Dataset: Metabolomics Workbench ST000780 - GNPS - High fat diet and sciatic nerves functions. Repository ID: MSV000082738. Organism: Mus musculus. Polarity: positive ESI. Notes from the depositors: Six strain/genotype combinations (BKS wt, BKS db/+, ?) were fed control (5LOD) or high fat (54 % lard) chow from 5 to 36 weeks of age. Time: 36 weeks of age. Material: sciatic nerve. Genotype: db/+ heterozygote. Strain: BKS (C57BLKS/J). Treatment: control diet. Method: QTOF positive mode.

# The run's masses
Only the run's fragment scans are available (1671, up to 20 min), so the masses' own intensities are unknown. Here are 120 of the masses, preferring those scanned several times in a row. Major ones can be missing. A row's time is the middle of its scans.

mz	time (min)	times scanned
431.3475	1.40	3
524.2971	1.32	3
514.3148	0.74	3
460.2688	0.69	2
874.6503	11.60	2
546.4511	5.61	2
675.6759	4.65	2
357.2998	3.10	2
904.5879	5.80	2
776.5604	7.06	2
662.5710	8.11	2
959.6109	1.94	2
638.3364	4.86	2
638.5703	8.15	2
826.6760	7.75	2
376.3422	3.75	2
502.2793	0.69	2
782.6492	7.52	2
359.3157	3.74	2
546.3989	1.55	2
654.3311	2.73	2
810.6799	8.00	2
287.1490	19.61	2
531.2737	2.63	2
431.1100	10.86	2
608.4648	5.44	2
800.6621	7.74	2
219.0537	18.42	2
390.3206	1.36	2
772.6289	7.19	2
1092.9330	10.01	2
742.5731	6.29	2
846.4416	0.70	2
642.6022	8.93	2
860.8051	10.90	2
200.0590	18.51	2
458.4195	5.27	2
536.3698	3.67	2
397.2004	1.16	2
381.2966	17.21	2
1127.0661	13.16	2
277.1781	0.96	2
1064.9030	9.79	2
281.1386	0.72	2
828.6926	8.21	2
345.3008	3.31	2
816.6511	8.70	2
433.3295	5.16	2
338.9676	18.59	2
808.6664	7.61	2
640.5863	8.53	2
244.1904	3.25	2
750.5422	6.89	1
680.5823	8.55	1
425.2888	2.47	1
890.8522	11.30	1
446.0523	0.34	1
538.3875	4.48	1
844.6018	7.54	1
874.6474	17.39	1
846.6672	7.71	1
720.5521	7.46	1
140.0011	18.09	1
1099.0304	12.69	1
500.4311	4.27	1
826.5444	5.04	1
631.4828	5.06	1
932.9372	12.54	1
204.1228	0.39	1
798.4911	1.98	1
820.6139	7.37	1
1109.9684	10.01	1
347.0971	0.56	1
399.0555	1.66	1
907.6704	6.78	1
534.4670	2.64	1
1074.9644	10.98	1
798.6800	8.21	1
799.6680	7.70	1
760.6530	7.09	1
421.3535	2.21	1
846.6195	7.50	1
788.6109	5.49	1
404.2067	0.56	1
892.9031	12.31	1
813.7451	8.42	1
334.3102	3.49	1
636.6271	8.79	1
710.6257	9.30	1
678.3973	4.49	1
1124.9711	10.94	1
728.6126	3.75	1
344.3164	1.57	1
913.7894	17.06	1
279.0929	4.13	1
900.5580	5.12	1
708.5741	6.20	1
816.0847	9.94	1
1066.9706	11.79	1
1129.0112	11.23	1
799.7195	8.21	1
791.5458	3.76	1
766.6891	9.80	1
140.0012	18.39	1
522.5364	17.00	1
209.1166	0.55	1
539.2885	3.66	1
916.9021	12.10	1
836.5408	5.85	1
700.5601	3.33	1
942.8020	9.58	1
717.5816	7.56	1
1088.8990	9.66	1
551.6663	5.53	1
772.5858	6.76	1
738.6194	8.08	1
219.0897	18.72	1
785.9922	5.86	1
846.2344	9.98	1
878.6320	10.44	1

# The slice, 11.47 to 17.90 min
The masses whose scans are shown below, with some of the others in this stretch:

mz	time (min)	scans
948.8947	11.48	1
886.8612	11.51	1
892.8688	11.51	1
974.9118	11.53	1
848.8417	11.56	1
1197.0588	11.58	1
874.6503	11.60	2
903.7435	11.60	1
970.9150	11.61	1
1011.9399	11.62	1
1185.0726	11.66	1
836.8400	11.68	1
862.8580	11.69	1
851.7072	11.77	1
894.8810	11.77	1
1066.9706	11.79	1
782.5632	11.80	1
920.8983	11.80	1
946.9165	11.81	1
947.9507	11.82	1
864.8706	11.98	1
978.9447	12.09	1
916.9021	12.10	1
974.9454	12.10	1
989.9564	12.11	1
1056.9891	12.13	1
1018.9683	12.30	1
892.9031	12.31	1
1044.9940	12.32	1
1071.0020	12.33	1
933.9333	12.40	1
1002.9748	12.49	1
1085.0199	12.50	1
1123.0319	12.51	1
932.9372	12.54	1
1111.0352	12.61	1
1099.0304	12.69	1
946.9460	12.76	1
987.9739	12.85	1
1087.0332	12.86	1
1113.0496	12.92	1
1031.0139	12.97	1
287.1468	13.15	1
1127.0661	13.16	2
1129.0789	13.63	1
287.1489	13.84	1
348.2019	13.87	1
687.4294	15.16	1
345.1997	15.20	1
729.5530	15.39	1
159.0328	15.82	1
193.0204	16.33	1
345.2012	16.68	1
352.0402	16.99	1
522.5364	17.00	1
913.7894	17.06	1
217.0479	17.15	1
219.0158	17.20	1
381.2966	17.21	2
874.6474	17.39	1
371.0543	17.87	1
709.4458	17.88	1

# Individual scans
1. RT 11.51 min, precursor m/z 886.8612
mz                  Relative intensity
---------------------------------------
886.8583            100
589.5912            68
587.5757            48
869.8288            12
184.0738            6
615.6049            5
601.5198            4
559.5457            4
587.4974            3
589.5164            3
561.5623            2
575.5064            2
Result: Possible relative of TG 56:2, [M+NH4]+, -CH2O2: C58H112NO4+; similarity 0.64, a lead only.

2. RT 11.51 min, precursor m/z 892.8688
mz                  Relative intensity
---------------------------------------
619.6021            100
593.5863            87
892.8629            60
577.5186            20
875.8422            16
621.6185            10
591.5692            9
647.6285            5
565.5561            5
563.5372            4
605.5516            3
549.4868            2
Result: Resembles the [M+NH4]+ spectrum of TG O-58:2 (m/z 946.9161); the precursor differs by -C4H6. So [M+NH4]+ of C57H110O5. The formula is firmer than the structure.
Assigned peaks:
- 892.8629 C57H114NO5+ precursor
- 619.6021 C41H79O3+
- 591.5692 C39H75O3+
- 565.5561 C37H73O3+
- 563.5372 C37H71O3+

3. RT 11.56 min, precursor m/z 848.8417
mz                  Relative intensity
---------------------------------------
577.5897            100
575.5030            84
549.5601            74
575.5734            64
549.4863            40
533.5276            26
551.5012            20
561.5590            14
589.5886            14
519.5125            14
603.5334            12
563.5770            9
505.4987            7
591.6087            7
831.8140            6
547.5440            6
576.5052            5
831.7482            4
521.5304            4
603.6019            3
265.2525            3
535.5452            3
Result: Composition C55H110NO4+; not identified further. This ion alone may not settle the call.
Assigned peaks:
- 831.8140 C55H107O4+ (NH3 lost)
- 591.6087 C40H79O2+
- 577.5897 C39H77O2+
- 563.5770 C38H75O2+
- 561.5590 C38H73O2+
- 551.5012 C35H67O4+
- 549.5601 C37H73O2+
- 547.5440 C37H71O2+
- 533.5276 C36H69O2+
- 519.5125 C35H67O2+
- 505.4987 C34H65O2+

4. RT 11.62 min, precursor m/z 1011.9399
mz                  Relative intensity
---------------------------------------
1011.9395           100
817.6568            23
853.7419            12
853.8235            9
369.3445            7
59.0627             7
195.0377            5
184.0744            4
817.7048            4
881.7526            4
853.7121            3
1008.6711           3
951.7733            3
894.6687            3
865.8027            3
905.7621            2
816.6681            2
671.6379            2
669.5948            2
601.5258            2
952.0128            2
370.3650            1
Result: Ion formula probably C65H123N2O5+. This ion alone may not settle the call.

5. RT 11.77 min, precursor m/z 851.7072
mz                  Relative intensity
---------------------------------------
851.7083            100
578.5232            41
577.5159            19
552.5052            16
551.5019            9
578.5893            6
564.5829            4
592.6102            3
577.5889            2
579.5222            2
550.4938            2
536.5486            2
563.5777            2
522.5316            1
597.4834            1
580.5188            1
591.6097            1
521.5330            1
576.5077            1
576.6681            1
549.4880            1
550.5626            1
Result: Ion formula probably C53H96NaO6+.
Assigned peaks:
- 851.7083 C53H96NaO6+ precursor
- 577.5159 C35H70NaO4+

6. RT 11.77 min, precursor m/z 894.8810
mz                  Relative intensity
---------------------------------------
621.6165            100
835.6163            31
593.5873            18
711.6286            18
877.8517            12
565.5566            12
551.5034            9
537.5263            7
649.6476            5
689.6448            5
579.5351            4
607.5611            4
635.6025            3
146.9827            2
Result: Ion formula probably C57H116NO5+.
Assigned peaks:
- 649.6476 C43H85O3+
- 621.6165 C41H81O3+
- 593.5873 C39H77O3+
- 565.5566 C37H73O3+
- 537.5263 C35H69O3+

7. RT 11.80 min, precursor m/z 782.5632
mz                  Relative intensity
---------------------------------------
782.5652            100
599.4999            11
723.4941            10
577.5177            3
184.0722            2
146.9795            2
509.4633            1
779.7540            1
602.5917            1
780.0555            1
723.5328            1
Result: [M+Na]+ of PC 34:1, C42H82NO8P.
Assigned peaks:
- 782.5652 C42H82NNaO8P+ precursor
- 723.4941 C39H73NaO8P+ (C3H9N lost)
- 602.5917 C40H76NO2+

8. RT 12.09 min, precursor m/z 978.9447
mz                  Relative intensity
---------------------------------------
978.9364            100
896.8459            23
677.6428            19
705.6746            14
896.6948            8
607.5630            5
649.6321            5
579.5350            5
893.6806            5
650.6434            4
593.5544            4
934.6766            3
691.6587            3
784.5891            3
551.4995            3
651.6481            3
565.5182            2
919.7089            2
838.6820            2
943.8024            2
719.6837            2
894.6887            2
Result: Level 3: TG 59:0 | C62H120O6 | [M+NH4]+. Sum composition; the individual chains are not resolved.
Assigned peaks:
- 978.9364 C62H124NO6+ precursor
- 705.6746 C46H89O4+
- 691.6587 C45H87O4+
- 677.6428 C44H85O4+
- 650.6434 C42H84NO3+
- 593.5544 C38H73O4+
- 579.5350 C37H71O4+
- 565.5182 C36H69O4+

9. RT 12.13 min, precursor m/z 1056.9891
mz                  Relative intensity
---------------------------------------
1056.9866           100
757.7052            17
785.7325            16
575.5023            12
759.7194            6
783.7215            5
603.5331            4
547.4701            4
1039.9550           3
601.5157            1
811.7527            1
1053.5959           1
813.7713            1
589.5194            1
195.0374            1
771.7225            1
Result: Composition C68H130NO6+; not identified further. Class: Glycerolipids.
Assigned peaks:
- 1056.9866 C68H130NO6+ precursor
- 811.7527 C54H99O4+
- 785.7325 C51H95NO4+•
- 783.7215 C52H95O4+
- 759.7194 C50H95O4+
- 757.7052 C50H93O4+
- 603.5331 C39H71O4+

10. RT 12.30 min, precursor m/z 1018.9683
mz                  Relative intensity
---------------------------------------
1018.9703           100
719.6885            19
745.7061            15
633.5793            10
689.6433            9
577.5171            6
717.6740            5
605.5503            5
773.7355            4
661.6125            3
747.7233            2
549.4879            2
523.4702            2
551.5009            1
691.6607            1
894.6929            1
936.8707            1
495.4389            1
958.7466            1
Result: Level 3: TG 62:1 | C65H124O6 | [M+NH4]+.
Assigned peaks:
- 1018.9703 C65H128NO6+ precursor
- 773.7355 C51H97O4+
- 747.7233 C49H95O4+
- 745.7061 C49H93O4+
- 719.6885 C47H91O4+
- 717.6740 C47H89O4+
- 691.6607 C45H87O4+
- 689.6433 C45H85O4+
- 661.6125 C43H81O4+
- 633.5793 C41H77O4+
- 605.5503 C39H73O4+
- 577.5171 C37H69O4+

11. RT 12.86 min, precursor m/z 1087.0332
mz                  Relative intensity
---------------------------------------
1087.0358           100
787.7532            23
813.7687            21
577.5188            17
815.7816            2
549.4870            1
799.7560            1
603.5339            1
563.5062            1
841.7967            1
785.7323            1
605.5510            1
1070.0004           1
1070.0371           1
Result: Ion C70H136NO6+, likely [M+NH4]+ of C70H132O6; structure open. Class: Glycerolipids.
Assigned peaks:
- 1087.0358 C70H136NO6+ precursor
- 815.7816 C54H103O4+
- 813.7687 C54H101O4+
- 799.7560 C53H99O4+
- 787.7532 C52H99O4+
- 603.5339 C39H71O4+

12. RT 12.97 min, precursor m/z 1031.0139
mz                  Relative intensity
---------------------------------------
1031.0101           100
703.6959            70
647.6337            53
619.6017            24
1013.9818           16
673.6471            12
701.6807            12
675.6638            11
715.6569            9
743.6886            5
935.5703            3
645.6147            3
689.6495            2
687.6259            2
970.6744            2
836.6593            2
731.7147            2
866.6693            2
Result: Ion C67H132NO5+, likely [M+NH4]+ of C67H128O5; structure open. Class: Glycerolipids.
Assigned peaks:
- 1031.0101 C67H132NO5+ precursor
- 1013.9818 C67H129O5+ (NH3 lost)
- 703.6959 C47H91O3+
- 701.6807 C47H89O3+
- 675.6638 C45H87O3+
- 673.6471 C45H85O3+
- 647.6337 C43H83O3+
- 619.6017 C41H79O3+

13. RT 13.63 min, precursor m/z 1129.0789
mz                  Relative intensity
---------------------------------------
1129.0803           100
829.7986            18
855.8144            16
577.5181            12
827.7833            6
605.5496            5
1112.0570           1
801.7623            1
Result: Ion C73H142NO6+, likely [M+NH4]+ of C73H138O6; structure open. Class: Glycerolipids.
Assigned peaks:
- 1129.0803 C73H142NO6+ precursor
- 1112.0570 C73H139O6+ (NH3 lost)
- 855.8144 C57H107O4+
- 829.7986 C55H105O4+
- 827.7833 C55H103O4+

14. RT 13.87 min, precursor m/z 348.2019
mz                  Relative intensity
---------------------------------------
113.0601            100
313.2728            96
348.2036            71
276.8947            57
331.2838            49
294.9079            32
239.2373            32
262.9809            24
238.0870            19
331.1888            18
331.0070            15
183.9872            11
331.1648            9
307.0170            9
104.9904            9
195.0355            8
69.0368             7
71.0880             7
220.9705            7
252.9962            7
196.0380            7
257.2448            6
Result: [M+NH4]+ of C16H26O7; a weak lead is Tetraethylene glycol dimethacrylate, C=C(C)C(=O)OCCOCCOCCOCCOC(=O)C(=C)C or something close to it. Much of the strong signal is not assigned to this ion.

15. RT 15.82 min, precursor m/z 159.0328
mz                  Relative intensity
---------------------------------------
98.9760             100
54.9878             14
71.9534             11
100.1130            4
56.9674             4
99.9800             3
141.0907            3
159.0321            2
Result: Reads as inorganic or metal-containing ion.

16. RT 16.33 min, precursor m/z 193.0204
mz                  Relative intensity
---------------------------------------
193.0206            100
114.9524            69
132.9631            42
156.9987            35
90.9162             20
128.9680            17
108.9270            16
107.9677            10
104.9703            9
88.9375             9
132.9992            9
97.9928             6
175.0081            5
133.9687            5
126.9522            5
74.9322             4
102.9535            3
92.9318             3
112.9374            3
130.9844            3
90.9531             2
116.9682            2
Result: Reads as inorganic or metal-containing ion.

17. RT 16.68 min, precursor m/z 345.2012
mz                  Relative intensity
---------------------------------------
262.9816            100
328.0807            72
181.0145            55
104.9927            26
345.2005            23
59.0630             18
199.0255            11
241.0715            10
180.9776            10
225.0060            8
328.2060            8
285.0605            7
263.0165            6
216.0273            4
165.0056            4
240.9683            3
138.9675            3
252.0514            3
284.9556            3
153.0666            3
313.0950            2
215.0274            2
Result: Composition C16H29N2O6+; not identified further. This ion alone may not settle the call. Much of the strong signal is not assigned to this ion.

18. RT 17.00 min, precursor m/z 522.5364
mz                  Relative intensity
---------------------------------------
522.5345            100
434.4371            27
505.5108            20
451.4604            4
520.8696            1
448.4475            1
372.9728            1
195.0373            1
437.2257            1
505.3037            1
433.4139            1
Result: Level 4: C33H67N3O | [M+H]+.
Assigned peaks:
- 522.5345 C33H68N3O+ precursor
- 505.5108 C33H65N2O+ (NH3 lost)
- 451.4604 C29H59N2O+ (C4H9N lost)
- 434.4371 C29H56NO+ (C4H12N2 lost)

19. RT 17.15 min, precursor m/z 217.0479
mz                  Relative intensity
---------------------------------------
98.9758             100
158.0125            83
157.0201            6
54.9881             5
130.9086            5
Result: Candidate ion formulas, none certain: C7H10ClN4O2+, score 0.16.

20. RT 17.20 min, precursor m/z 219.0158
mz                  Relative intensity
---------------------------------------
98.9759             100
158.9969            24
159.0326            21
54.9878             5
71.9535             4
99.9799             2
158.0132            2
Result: Probably not a sample metabolite as such: calcium adduct ion, CaC4H9N3O5+.

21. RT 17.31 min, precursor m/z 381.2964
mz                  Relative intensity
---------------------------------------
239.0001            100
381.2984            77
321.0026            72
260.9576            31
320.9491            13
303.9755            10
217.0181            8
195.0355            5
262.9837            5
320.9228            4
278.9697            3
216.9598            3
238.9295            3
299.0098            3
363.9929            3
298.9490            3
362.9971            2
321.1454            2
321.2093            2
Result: Ion formula probably C21H42NaO4+. This ion alone may not settle the call. Much of the strong signal is not assigned to this ion.

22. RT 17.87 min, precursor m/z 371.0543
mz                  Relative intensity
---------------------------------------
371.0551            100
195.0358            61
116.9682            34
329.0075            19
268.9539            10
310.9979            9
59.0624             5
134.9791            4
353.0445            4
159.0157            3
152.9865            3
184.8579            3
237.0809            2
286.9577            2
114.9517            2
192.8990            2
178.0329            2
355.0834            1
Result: Reads as metal adduct ion.

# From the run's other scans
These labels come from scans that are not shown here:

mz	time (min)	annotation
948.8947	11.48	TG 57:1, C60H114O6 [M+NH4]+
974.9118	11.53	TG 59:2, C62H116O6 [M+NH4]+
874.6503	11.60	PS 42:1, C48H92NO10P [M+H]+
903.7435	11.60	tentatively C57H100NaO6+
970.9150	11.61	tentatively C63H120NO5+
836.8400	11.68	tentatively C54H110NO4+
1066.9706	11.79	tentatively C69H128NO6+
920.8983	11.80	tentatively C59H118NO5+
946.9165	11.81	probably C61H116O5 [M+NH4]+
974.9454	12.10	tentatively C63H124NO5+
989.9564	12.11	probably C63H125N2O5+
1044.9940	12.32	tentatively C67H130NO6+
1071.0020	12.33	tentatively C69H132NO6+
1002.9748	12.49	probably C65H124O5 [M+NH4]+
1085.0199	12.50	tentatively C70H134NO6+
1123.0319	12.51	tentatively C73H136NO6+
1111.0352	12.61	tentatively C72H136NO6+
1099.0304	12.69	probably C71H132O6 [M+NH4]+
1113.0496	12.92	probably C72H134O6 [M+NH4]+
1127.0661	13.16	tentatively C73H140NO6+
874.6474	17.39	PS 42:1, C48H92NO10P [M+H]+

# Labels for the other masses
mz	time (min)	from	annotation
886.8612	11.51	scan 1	no label
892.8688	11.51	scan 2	probably C57H110O5 [M+NH4]+
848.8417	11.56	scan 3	probably C55H110NO4+
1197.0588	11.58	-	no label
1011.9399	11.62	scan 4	tentatively C65H123N2O5+
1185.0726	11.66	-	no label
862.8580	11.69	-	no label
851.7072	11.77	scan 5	tentatively C53H96NaO6+
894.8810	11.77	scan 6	tentatively C57H116NO5+
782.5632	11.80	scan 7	PC 34:1, C42H82NO8P [M+Na]+
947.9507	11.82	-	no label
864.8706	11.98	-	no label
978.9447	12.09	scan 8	TG 59:0, C62H120O6 [M+NH4]+
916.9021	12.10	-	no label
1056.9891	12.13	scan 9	C68H130NO6+
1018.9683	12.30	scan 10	TG 62:1, C65H124O6 [M+NH4]+
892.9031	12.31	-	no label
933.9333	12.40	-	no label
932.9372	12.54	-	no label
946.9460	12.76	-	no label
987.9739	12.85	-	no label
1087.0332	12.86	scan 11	probably C70H132O6 [M+NH4]+
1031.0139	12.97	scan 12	probably C67H128O5 [M+NH4]+
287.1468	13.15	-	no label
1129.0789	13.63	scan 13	probably C73H138O6 [M+NH4]+
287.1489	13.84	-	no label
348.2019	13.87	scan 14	tentatively Tetraethylene glycol dimethacrylate or an isomer, C16H26O7 [M+NH4]+ (the spectrum may be mixed), usually a lab contaminant
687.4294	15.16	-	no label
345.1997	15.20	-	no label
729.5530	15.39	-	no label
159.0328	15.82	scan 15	probably an inorganic or metal-containing ion
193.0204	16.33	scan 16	probably an inorganic or metal-containing ion
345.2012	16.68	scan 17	probably C16H29N2O6+ (the spectrum may be mixed)
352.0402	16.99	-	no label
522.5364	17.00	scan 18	probably C33H67N3O [M+H]+
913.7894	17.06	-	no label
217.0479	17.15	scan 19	no label
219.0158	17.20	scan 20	probably a calcium adduct ion
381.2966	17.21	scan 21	tentatively C21H42NaO4+ (the spectrum may be mixed)
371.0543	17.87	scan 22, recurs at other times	probably a metal adduct ion (perhaps background, or a peak's tail)
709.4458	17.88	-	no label